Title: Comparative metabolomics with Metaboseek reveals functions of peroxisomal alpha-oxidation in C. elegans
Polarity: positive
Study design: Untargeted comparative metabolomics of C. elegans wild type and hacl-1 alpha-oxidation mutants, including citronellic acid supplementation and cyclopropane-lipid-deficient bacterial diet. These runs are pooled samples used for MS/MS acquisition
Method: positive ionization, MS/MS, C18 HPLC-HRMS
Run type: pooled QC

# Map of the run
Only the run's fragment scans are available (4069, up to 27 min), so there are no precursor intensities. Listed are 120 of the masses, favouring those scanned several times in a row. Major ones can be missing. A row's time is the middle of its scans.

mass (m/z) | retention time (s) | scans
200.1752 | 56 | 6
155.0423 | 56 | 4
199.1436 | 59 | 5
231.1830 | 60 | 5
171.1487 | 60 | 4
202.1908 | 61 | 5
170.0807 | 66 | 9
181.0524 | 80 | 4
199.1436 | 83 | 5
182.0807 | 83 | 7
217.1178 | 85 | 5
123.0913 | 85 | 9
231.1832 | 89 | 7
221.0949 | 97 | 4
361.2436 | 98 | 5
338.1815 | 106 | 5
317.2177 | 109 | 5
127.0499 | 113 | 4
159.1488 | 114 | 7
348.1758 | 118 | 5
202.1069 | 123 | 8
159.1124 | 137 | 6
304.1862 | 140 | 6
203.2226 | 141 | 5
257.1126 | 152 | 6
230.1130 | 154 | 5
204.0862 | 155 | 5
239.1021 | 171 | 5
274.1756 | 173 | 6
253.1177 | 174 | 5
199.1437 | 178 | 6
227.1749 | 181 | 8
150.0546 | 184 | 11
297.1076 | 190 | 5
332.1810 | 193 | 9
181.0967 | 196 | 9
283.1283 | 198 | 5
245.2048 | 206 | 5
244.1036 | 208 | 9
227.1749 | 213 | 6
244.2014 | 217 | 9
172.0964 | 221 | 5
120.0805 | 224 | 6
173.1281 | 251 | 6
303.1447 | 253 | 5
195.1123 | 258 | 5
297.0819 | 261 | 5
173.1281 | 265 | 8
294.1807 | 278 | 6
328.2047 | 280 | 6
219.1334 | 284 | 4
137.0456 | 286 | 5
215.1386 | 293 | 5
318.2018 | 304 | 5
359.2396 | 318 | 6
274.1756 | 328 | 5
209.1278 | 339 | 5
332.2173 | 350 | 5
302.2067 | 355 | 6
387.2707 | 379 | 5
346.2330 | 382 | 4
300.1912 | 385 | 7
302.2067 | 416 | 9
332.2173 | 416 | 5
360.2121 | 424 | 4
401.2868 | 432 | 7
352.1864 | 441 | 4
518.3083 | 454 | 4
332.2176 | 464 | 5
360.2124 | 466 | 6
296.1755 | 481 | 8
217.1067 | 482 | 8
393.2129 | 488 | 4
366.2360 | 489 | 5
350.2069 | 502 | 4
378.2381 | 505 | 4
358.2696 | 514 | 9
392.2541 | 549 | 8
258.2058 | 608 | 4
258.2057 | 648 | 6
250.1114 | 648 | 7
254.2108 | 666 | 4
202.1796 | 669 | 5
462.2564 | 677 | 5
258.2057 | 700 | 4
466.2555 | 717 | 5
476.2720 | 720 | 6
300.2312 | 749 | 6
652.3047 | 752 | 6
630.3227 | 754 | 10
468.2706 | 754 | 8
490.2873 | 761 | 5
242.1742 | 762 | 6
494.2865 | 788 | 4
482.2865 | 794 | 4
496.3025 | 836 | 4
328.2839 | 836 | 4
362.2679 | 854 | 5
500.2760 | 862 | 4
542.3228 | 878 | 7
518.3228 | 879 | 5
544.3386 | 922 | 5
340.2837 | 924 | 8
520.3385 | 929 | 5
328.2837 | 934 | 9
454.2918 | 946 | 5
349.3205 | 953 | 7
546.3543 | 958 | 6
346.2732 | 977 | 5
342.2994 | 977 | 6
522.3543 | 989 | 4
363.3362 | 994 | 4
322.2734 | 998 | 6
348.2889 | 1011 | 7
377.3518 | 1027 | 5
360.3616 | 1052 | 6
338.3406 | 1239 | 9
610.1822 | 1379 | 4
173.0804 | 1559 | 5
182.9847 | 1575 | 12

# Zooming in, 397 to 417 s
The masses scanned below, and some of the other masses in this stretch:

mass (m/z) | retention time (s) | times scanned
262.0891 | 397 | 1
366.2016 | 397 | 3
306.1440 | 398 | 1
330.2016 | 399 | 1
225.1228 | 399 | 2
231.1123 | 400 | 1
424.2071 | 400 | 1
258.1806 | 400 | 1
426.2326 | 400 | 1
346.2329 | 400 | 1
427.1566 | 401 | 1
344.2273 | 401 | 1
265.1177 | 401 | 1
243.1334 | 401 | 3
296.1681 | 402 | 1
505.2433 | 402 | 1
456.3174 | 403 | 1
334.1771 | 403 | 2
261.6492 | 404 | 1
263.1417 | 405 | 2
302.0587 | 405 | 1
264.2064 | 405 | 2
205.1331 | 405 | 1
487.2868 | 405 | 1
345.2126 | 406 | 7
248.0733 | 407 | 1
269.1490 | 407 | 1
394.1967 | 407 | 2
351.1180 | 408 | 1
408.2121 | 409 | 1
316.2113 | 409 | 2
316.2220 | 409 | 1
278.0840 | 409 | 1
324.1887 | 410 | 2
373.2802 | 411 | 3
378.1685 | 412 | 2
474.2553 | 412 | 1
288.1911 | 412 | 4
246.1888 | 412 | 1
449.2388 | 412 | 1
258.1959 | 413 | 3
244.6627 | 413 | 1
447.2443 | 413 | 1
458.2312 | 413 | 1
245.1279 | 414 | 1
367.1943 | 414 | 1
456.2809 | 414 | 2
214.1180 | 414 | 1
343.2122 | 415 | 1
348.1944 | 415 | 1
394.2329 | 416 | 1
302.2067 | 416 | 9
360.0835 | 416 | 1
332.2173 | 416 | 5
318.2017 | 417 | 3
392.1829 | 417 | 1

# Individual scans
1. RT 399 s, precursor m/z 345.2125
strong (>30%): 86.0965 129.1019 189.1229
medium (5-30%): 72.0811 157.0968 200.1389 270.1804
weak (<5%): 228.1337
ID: Likely formula C15H28N4O5 ([M+H]+, ion C15H29N4O5+).
Peak formulas, by exact mass: 72.0811: C4H10N+; 86.0965: C5H12N+; 129.1019: C6H13N2O+; 157.0968: C7H13N2O2+; 189.1229: C8H17N2O3+; 200.1389: C9H18N3O2+; 228.1337: C10H18N3O3+; 270.1804: C13H24N3O3+ loss of C2H5NO2

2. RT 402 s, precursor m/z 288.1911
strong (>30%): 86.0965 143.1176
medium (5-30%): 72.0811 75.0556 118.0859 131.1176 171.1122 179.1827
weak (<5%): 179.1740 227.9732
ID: Likely formula C13H25N3O4 ([M+H]+, ion C13H26N3O4+).
Peak formulas, by exact mass: 72.0811: C4H10N+; 75.0556: C2H7N2O+; 86.0965: C5H12N+; 118.0859: C5H12NO2+; 131.1176: C6H15N2O+; 143.1176: C7H15N2O+; 171.1122: C8H15N2O2+
Possible structures for C13H25N3O4 [M+H]+ (probability): Gly-Ile-Val, CCC(C)C(NC(=O)CN)C(=O)NC(C(=O)O)C(C)C, p=0.23; Gly-Leu-Val, CC(C)CC(NC(=O)CN)C(=O)NC(C(=O)O)C(C)C, p=0.07; something else, p=0.70

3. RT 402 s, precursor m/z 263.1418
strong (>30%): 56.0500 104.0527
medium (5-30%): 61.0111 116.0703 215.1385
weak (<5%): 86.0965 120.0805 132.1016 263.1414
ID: Likely formula C11H22N2O3S ([M+H]+, ion C11H23N2O3S+). Likely class: Carboxylic acids and derivatives.
Peak formulas, by exact mass: 56.0500: C3H6N+; 61.0111: C2H5S+; 86.0965: C5H12N+; 104.0527: C4H10NS+; 116.0703: C5H10NO2+; 120.0805: C8H10N+; 132.1016: C6H14NO2+; 215.1385: C10H19N2O3+ loss of CH4S; 263.1414: C11H23N2O3S+ precursor
Possible structures for C11H22N2O3S [M+H]+ (probability): methionylisoleucine, CCC(C)C(NC(=O)C(N)CCSC)C(=O)O, p=0.42; Met-Leu, CSCCC(N)C(=O)NC(CC(C)C)C(=O)O, p=0.17; something else, p=0.41

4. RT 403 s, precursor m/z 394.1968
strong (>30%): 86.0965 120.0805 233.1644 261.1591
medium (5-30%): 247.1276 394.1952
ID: Likely formula C19H27N3O6 ([M+H]+, ion C19H28N3O6+). Likely class: Carboxylic acids and derivatives.
Peak formulas, by exact mass: 86.0965: C5H12N+; 120.0805: C8H10N+; 233.1644: C14H21N2O+; 247.1276: C10H19N2O5+; 261.1591: C15H21N2O2+; 394.1952: C19H28N3O6+ precursor
Possible structures for C19H27N3O6 [M+H]+ (probability): Ile-Phe-Asp, CCC(C)C(N)C(=O)NC(Cc1ccccc1)C(=O)NC(CC(=O)O)C(=O)O, p=0.51; Leu-Phe-Asp, CC(C)CC(N)C(=O)NC(Cc1ccccc1)C(=O)NC(CC(=O)O)C(=O)O, p=0.09; something else, p=0.40

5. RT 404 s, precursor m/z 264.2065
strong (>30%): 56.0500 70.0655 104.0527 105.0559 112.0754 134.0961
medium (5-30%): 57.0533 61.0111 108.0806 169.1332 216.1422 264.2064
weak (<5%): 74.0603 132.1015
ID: Composition C15H26N3O+; not identified further.
Peak formulas, by exact mass: 56.0500: C3H6N+; 70.0655: C4H8N+; 74.0603: C3H8NO+; 108.0806: C7H10N+; 112.0754: C6H10NO+; 134.0961: C9H12N+; 169.1332: C9H17N2O+ loss of C6H9N; 264.2064: C15H26N3O+ precursor

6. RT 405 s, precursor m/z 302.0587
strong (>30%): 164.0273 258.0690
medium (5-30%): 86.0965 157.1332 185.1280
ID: Likely formula C14H11N3O3S ([M+H]+, ion C14H12N3O3S+).
Peak formulas, by exact mass: 164.0273: C7H6N3S+; 258.0690: C13H12N3OS+ loss of CO2

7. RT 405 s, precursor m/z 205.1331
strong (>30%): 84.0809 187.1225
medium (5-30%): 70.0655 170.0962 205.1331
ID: Likely formula C12H16N2O ([M+H]+, ion C12H17N2O+).
Peak formulas, by exact mass: 70.0655: C4H8N+; 84.0809: C5H10N+; 170.0962: C12H12N+ loss of H2O + NH3; 187.1225: C12H15N2+ loss of H2O; 205.1331: C12H17N2O+ precursor
Possible structures for C12H16N2O [M+H]+ (probability): (2-aminophenyl)-piperidin-2-ylmethanone, Nc1ccccc1C(=O)C1CCCCN1, p=0.19; something else, p=0.81

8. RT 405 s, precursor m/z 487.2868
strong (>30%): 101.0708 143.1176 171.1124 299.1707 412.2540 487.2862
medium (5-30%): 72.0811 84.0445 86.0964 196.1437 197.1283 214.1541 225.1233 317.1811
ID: Precursor loses C2H5NO2 to 412.2540. Small ions: 171.1124 C8H15N2O2+, 143.1176 C7H15N2O+, 101.0708 C4H9N2O+, 86.0964 C5H12N+, 84.0445 C4H6NO+, 72.0811 C4H10N+. Often a marker: 84.0445 (glutamate or glutamine fragment); isomers are possible.

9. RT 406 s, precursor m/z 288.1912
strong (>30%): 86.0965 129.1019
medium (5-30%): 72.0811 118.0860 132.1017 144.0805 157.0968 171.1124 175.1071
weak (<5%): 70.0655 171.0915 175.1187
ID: [M+H]+ of C13H25N3O4; a weak lead is Ile-Gly-Val, CCC(C)C(N)C(=O)NCC(=O)NC(C(=O)O)C(C)C or something close to it.
Peak formulas, by exact mass: 70.0655: C4H8N+; 72.0811: C4H10N+; 86.0965: C5H12N+; 118.0860: C5H12NO2+; 129.1019: C6H13N2O+; 132.1017: C6H14NO2+; 144.0805: C10H10N+; 157.0968: C7H13N2O2+; 171.0915: C11H11N2+; 171.1124: C8H15N2O2+; 175.1071: C7H15N2O3+

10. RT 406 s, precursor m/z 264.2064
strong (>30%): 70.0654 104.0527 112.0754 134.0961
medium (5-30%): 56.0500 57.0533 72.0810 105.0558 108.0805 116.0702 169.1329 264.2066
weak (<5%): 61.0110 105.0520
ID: Composition C15H26N3O+; not identified further.
Peak formulas, by exact mass: 56.0500: C3H6N+; 70.0654: C4H8N+; 72.0810: C4H10N+; 108.0805: C7H10N+; 112.0754: C6H10NO+; 134.0961: C9H12N+; 169.1329: C9H17N2O+ loss of C6H9N; 264.2066: C15H26N3O+ precursor

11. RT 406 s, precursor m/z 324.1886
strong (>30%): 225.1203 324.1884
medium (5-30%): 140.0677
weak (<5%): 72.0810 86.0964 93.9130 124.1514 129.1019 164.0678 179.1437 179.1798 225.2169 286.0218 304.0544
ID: Likely formula C14H27N3O4 ([M+Na]+, ion C14H27N3NaO4+).
Peak formulas, by exact mass: 72.0810: C4H10N+; 86.0964: C5H12N+; 129.1019: C6H13N2O+; 140.0677: C5H11NNaO2+; 164.0678: C7H11NNaO2+; 179.1798: C13H23+; 225.1203: C9H18N2NaO3+ loss of C5H9NO; 324.1884: C14H27N3NaO4+ precursor
Possible structures for C14H27N3O4 [M+Na]+ (probability): Leu-Ala-Val, CC(C)CC(N)C(=O)NC(C)C(=O)NC(C(=O)O)C(C)C, p=0.08; Ile-Ala-Val, CCC(C)C(N)C(=O)NC(C)C(=O)NC(C(=O)O)C(C)C, p=0.07; Ala-Leu-Val, CC(C)CC(NC(=O)C(C)N)C(=O)NC(C(=O)O)C(C)C, p=0.06; Ala-Ile-Val, CCC(C)C(NC(=O)C(C)N)C(=O)NC(C(=O)O)C(C)C, p=0.05; something else, p=0.74

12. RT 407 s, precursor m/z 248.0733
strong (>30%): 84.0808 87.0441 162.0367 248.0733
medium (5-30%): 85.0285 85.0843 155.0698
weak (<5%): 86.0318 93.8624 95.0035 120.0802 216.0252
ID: Likely formula C13H13NO2S ([M+H]+, ion C13H14NO2S+).
Peak formulas, by exact mass: 84.0808: C5H10N+; 85.0285: C4H5O2+; 87.0441: C4H7O2+; 120.0802: C8H10N+; 162.0367: C9H8NS+ loss of C4H6O2; 248.0733: C13H14NO2S+ precursor

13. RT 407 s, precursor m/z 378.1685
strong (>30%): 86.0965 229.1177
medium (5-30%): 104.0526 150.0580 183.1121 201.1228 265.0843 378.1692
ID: [M+H]+ of C15H27N3O6S; a weak lead is Ile-Asp-Met, CCC(C)C(N)C(=O)NC(CC(=O)O)C(=O)NC(CCSC)C(=O)O or something close to it. Likely class: Polypeptides.
Peak formulas, by exact mass: 86.0965: C5H12N+; 104.0526: C4H10NS+; 150.0580: C5H12NO2S+; 183.1121: C9H15N2O2+; 201.1228: C9H17N2O3+; 229.1177: C10H17N2O4+; 265.0843: C9H17N2O5S+; 378.1692: C15H28N3O6S+ precursor

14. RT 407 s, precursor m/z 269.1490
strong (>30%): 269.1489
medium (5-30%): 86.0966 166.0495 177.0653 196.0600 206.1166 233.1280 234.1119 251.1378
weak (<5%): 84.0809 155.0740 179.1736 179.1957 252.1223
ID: Composition C13H21N2O4+; not identified further.
Peak formulas, by exact mass: 84.0809: C5H10N+; 86.0966: C5H12N+; 166.0495: C8H8NO3+; 196.0600: C9H10NO4+ loss of C4H11N; 206.1166: C12H16NO2+ loss of CH5NO2; 233.1280: C13H17N2O2+ loss of 2 H2O; 234.1119: C13H16NO3+ loss of H2O + NH3; 251.1378: C13H19N2O3+ loss of H2O; 252.1223: C13H18NO4+ loss of NH3; 269.1489: C13H21N2O4+ precursor

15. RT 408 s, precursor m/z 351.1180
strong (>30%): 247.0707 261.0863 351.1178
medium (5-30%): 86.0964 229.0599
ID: Ranked ion formulas (unconfirmed): C16H19N2O7+, score 0.84. If right, neutral C16H18N2O7, [M+H]+. If C16H19N2O7+: assigned ions: 261.0863 C13H13N2O4+, 247.0707 C12H11N2O4+, 229.0599 C12H9N2O3+, 86.0964 C5H12N+.

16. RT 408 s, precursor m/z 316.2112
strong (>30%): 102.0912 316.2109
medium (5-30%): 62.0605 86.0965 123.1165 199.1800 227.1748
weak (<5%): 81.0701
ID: Likely formula C16H29NO5 ([M+H]+, ion C16H30NO5+).
Peak formulas, by exact mass: 62.0605: C2H8NO+; 81.0701: C6H9+; 86.0965: C5H12N+; 102.0912: C5H12NO+; 123.1165: C9H15+; 316.2109: C16H30NO5+ precursor
Possible structures for C16H29NO5 [M+H]+ (probability): COC(=O)CCC(=O)OCCN1C(C)(C)CC(O)CC1(C)C, p=0.10; CC1(C)CC(OC(=O)CCCC(=O)O)CC(C)(C)N1CCO (in silico), p=0.04; COC(=O)CCC(=O)OC1CC(C)(C)N(CCO)C(C)(C)C1 (in silico), p=0.04; something else, p=0.82

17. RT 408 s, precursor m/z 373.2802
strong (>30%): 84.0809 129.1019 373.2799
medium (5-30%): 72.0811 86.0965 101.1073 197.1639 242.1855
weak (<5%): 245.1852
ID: [M+H]+ of C18H36N4O4; a weak lead is Leu-Lys-Leu, CC(C)CC(N)C(=O)NC(CCCCN)C(=O)NC(CC(C)C)C(=O)O or something close to it.
Peak formulas, by exact mass: 72.0811: C4H10N+; 84.0809: C5H10N+; 86.0965: C5H12N+; 101.1073: C5H13N2+; 129.1019: C6H13N2O+; 197.1639: C11H21N2O+; 242.1855: C12H24N3O2+; 245.1852: C12H25N2O3+; 373.2799: C18H37N4O4+ precursor

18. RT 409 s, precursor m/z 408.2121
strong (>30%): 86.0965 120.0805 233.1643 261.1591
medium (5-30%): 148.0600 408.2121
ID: Likely formula C20H29N3O6 ([M+H]+, ion C20H30N3O6+). Likely class: Polypeptides.
Peak formulas, by exact mass: 86.0965: C5H12N+; 120.0805: C8H10N+; 148.0600: C5H10NO4+; 233.1643: C14H21N2O+; 261.1591: C15H21N2O2+; 408.2121: C20H30N3O6+ precursor
Possible structures for C20H29N3O6 [M+H]+ (probability): Leu-Phe-Glu, CC(C)CC(N)C(=O)NC(Cc1ccccc1)C(=O)NC(CCC(=O)O)C(=O)O, p=0.28; Ile-Phe-Glu, CCC(C)C(N)C(=O)NC(Cc1ccccc1)C(=O)NC(CCC(=O)O)C(=O)O, p=0.17; something else, p=0.55

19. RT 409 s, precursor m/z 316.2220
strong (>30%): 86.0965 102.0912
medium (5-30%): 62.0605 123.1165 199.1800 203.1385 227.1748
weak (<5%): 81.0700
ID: Likely formula C15H29N3O4 ([M+H]+, ion C15H30N3O4+).
Peak formulas, by exact mass: 62.0605: C2H8NO+; 81.0700: C6H9+; 86.0965: C5H12N+; 102.0912: C5H12NO+; 123.1165: C9H15+; 199.1800: C11H23N2O+; 203.1385: C9H19N2O3+; 227.1748: C12H23N2O2+ loss of C3H7NO2

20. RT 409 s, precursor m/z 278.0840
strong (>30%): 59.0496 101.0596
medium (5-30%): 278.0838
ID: Composition C14H16NO3S+; not identified further.
Peak formulas, by exact mass: 59.0496: C3H7O+; 101.0596: C5H9O2+; 278.0838: C14H16NO3S+ precursor

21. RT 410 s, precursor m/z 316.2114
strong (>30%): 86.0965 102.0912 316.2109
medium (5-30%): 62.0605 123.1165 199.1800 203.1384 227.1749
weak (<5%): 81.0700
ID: Likely formula C16H29NO5 ([M+H]+, ion C16H30NO5+). Likely class: Fatty Acyls.
Peak formulas, by exact mass: 62.0605: C2H8NO+; 81.0700: C6H9+; 86.0965: C5H12N+; 102.0912: C5H12NO+; 123.1165: C9H15+; 316.2109: C16H30NO5+ precursor
Possible structures for C16H29NO5 [M+H]+ (probability): COC(=O)CCC(=O)OCCN1C(C)(C)CC(O)CC1(C)C, p=0.10; CC1(C)CC(OC(=O)CCCC(=O)O)CC(C)(C)N1CCO (in silico), p=0.04; COC(=O)CCC(=O)OC1CC(C)(C)N(CCO)C(C)(C)C1 (in silico), p=0.04; something else, p=0.82

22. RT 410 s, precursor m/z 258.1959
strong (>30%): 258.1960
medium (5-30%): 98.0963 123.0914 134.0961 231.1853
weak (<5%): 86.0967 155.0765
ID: Ion formula probably C16H24N3+.
Peak formulas, by exact mass: 86.0967: C5H12N+; 98.0963: C6H12N+; 123.0914: C7H11N2+; 134.0961: C9H12N+; 231.1853: C15H23N2+ loss of HCN; 258.1960: C16H24N3+ precursor

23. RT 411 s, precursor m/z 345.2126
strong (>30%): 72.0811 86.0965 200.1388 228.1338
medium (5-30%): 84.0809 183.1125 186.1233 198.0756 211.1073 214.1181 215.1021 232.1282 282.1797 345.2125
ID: [M+H]+ of C15H28N4O5; a weak lead is Ile-Asn-Val, CCC(C)C(N)C(=O)NC(CC(N)=O)C(=O)NC(C(=O)O)C(C)C or something close to it. Likely class: Polypeptides.
Peak formulas, by exact mass: 72.0811: C4H10N+; 84.0809: C5H10N+; 86.0965: C5H12N+; 183.1125: C9H15N2O2+; 186.1233: C8H16N3O2+; 198.0756: C9H12NO4+; 200.1388: C9H18N3O2+; 211.1073: C10H15N2O3+; 214.1181: C9H16N3O3+; 215.1021: C9H15N2O4+; 228.1338: C10H18N3O3+; 232.1282: C9H18N3O4+; 282.1797: C14H24N3O3+ loss of CH5NO2; 345.2125: C15H29N4O5+ precursor
Possible structures for C15H28N4O5 [M+H]+ (probability): Ile-Asn-Val, CCC(C)C(N)C(=O)NC(CC(N)=O)C(=O)NC(C(=O)O)C(C)C, p=0.38; Leu-Asn-Val, CC(C)CC(N)C(=O)NC(CC(N)=O)C(=O)NC(C(=O)O)C(C)C, p=0.07; something else, p=0.55

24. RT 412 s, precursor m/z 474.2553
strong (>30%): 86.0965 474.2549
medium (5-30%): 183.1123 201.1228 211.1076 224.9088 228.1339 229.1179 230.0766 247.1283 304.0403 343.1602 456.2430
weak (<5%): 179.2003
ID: Ion formula probably C20H36N5O8+.
Peak formulas, by exact mass: 86.0965: C5H12N+; 183.1123: C9H15N2O2+; 201.1228: C9H17N2O3+; 211.1076: C10H15N2O3+; 228.1339: C10H18N3O3+; 229.1179: C10H17N2O4+; 230.0766: C8H12N3O5+; 247.1283: C10H19N2O5+; 343.1602: C14H23N4O6+; 474.2549: C20H36N5O8+ precursor

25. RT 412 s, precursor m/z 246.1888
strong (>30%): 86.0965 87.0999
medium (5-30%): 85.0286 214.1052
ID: Small ions: 86.0965 C5H12N+. Often a marker: 86.0965 (leucine or isoleucine immonium); isomers are possible.

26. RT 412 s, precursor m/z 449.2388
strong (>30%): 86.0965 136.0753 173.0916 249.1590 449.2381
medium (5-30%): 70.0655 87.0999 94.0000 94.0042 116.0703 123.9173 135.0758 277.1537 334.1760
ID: Likely formula C22H32N4O6 ([M+H]+, ion C22H33N4O6+). Likely class: Polypeptides.
Peak formulas, by exact mass: 70.0655: C4H8N+; 86.0965: C5H12N+; 94.0042: C3N3O+; 116.0703: C5H10NO2+; 135.0758: C4H11N2O3+; 136.0753: C8H10NO+; 173.0916: C7H13N2O3+; 249.1590: C14H21N2O2+; 277.1537: C15H21N2O3+; 334.1760: C17H24N3O4+; 449.2381: C22H33N4O6+ precursor
Possible structures for C22H32N4O6 [M+H]+ (probability): CC(C)CC(NC(=O)C(N)Cc1ccc(O)cc1)C(=O)NCC(=O)N1CCCC1C(=O)O (in silico), p=0.07; CCC(C)C(NC(=O)C(N)Cc1ccc(O)cc1)C(=O)NCC(=O)N1CCCC1C(=O)O (in silico), p=0.03; something else, p=0.90

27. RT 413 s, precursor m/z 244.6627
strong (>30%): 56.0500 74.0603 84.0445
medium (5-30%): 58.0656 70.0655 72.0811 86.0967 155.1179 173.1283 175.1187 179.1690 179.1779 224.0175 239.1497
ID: Unassigned.

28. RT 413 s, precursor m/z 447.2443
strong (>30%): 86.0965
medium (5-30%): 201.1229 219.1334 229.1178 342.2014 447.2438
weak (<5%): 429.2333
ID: [M+H]+ of C19H34N4O8; a weak lead is Asp-Leu-Leu-Ser, CC(C)CC(NC(=O)C(N)CC(=O)O)C(=O)NC(CC(C)C)C(=O)NC(CO)C(=O)O or something close to it.
Peak formulas, by exact mass: 86.0965: C5H12N+; 201.1229: C9H17N2O3+; 219.1334: C9H19N2O4+; 229.1178: C10H17N2O4+; 342.2014: C16H28N3O5+; 429.2333: C19H33N4O7+ loss of H2O; 447.2438: C19H35N4O8+ precursor

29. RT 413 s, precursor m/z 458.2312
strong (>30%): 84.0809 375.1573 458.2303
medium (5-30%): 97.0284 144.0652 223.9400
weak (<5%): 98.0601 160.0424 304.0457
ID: Small ions: 144.0652 C6H10NO3+, 97.0284 C5H5O2+, 84.0809 C5H10N+. Often a marker: 84.0809 (lysine or pipecolate immonium); isomers are possible. Ranked ion formulas (unconfirmed): C21H36N3O6S+, score 0.37.

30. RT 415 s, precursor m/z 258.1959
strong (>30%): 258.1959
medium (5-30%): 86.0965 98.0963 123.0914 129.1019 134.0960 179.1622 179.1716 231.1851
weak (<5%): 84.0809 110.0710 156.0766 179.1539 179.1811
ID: Ion formula probably C16H24N3+.
Peak formulas, by exact mass: 84.0809: C5H10N+; 86.0965: C5H12N+; 98.0963: C6H12N+; 110.0710: C5H8N3+; 123.0914: C7H11N2+; 134.0960: C9H12N+; 179.1539: C11H19N2+ loss of C5H5N; 231.1851: C15H23N2+ loss of HCN; 258.1959: C16H24N3+ precursor

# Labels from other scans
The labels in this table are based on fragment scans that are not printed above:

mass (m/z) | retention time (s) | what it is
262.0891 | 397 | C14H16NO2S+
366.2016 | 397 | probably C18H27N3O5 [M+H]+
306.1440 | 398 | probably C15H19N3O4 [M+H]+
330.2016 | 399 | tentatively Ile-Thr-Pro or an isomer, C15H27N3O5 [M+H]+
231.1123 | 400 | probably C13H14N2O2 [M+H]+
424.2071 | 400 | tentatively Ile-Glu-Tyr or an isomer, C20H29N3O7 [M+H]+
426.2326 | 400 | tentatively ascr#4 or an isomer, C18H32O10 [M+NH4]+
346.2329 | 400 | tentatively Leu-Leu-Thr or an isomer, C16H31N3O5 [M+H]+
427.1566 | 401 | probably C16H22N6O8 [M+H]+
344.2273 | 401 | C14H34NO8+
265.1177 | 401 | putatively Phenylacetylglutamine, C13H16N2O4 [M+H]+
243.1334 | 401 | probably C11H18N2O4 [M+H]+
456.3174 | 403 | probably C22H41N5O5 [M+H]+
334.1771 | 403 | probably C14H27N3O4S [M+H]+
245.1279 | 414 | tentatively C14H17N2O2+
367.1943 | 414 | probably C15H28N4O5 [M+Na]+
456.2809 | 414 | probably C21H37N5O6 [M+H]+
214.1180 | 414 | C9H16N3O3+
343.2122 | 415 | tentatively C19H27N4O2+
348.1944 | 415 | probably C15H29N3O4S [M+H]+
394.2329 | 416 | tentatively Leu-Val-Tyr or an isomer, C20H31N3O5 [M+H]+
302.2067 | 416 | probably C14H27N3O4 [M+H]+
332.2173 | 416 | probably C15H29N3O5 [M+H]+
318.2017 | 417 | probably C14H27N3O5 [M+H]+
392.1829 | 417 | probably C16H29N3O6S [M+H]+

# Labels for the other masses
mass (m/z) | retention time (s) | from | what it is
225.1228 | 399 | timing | probably [M+H-H2O]+ of the molecule that gives 243.1334 (C11H18N2O4)
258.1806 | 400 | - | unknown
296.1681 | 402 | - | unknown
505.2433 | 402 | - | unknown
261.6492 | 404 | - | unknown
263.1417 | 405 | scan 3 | probably C11H22N2O3S [M+H]+
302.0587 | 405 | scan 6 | probably C14H11N3O3S [M+H]+
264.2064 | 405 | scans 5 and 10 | C15H26N3O+
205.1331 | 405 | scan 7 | probably C12H16N2O [M+H]+
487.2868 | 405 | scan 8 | unknown
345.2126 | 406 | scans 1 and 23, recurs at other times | tentatively Ile-Asn-Val or an isomer, C15H28N4O5 [M+H]+ (perhaps background, or a peak's tail)
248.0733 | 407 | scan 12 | probably C13H13NO2S [M+H]+
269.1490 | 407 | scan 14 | C13H21N2O4+
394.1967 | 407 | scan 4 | probably C19H27N3O6 [M+H]+
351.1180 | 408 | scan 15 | unknown
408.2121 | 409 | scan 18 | probably C20H29N3O6 [M+H]+
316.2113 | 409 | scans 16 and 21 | probably C16H29NO5 [M+H]+
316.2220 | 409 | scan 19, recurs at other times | probably C15H29N3O4 [M+H]+ (perhaps background, or a peak's tail)
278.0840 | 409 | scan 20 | C14H16NO3S+
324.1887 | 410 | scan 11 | probably C14H27N3O4 [M+Na]+
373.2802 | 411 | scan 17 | tentatively Leu-Lys-Leu or an isomer, C18H36N4O4 [M+H]+
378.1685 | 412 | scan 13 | tentatively Ile-Asp-Met or an isomer, C15H27N3O6S [M+H]+
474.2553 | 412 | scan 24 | tentatively C20H36N5O8+
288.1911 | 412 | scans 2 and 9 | tentatively Ile-Gly-Val or an isomer, C13H25N3O4 [M+H]+
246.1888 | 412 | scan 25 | unknown
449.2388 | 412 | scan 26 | probably C22H32N4O6 [M+H]+
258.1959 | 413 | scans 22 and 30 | tentatively C16H24N3+
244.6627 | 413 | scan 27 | unknown
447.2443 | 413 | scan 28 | tentatively Asp-Leu-Leu-Ser or an isomer, C19H34N4O8 [M+H]+
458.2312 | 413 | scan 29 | unknown
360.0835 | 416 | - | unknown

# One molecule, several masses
- At 401 s, 2 masses probably come from one molecule, C11H18N2O4: 243.1334 [M+H]+ and 225.1228 [M+H-H2O]+.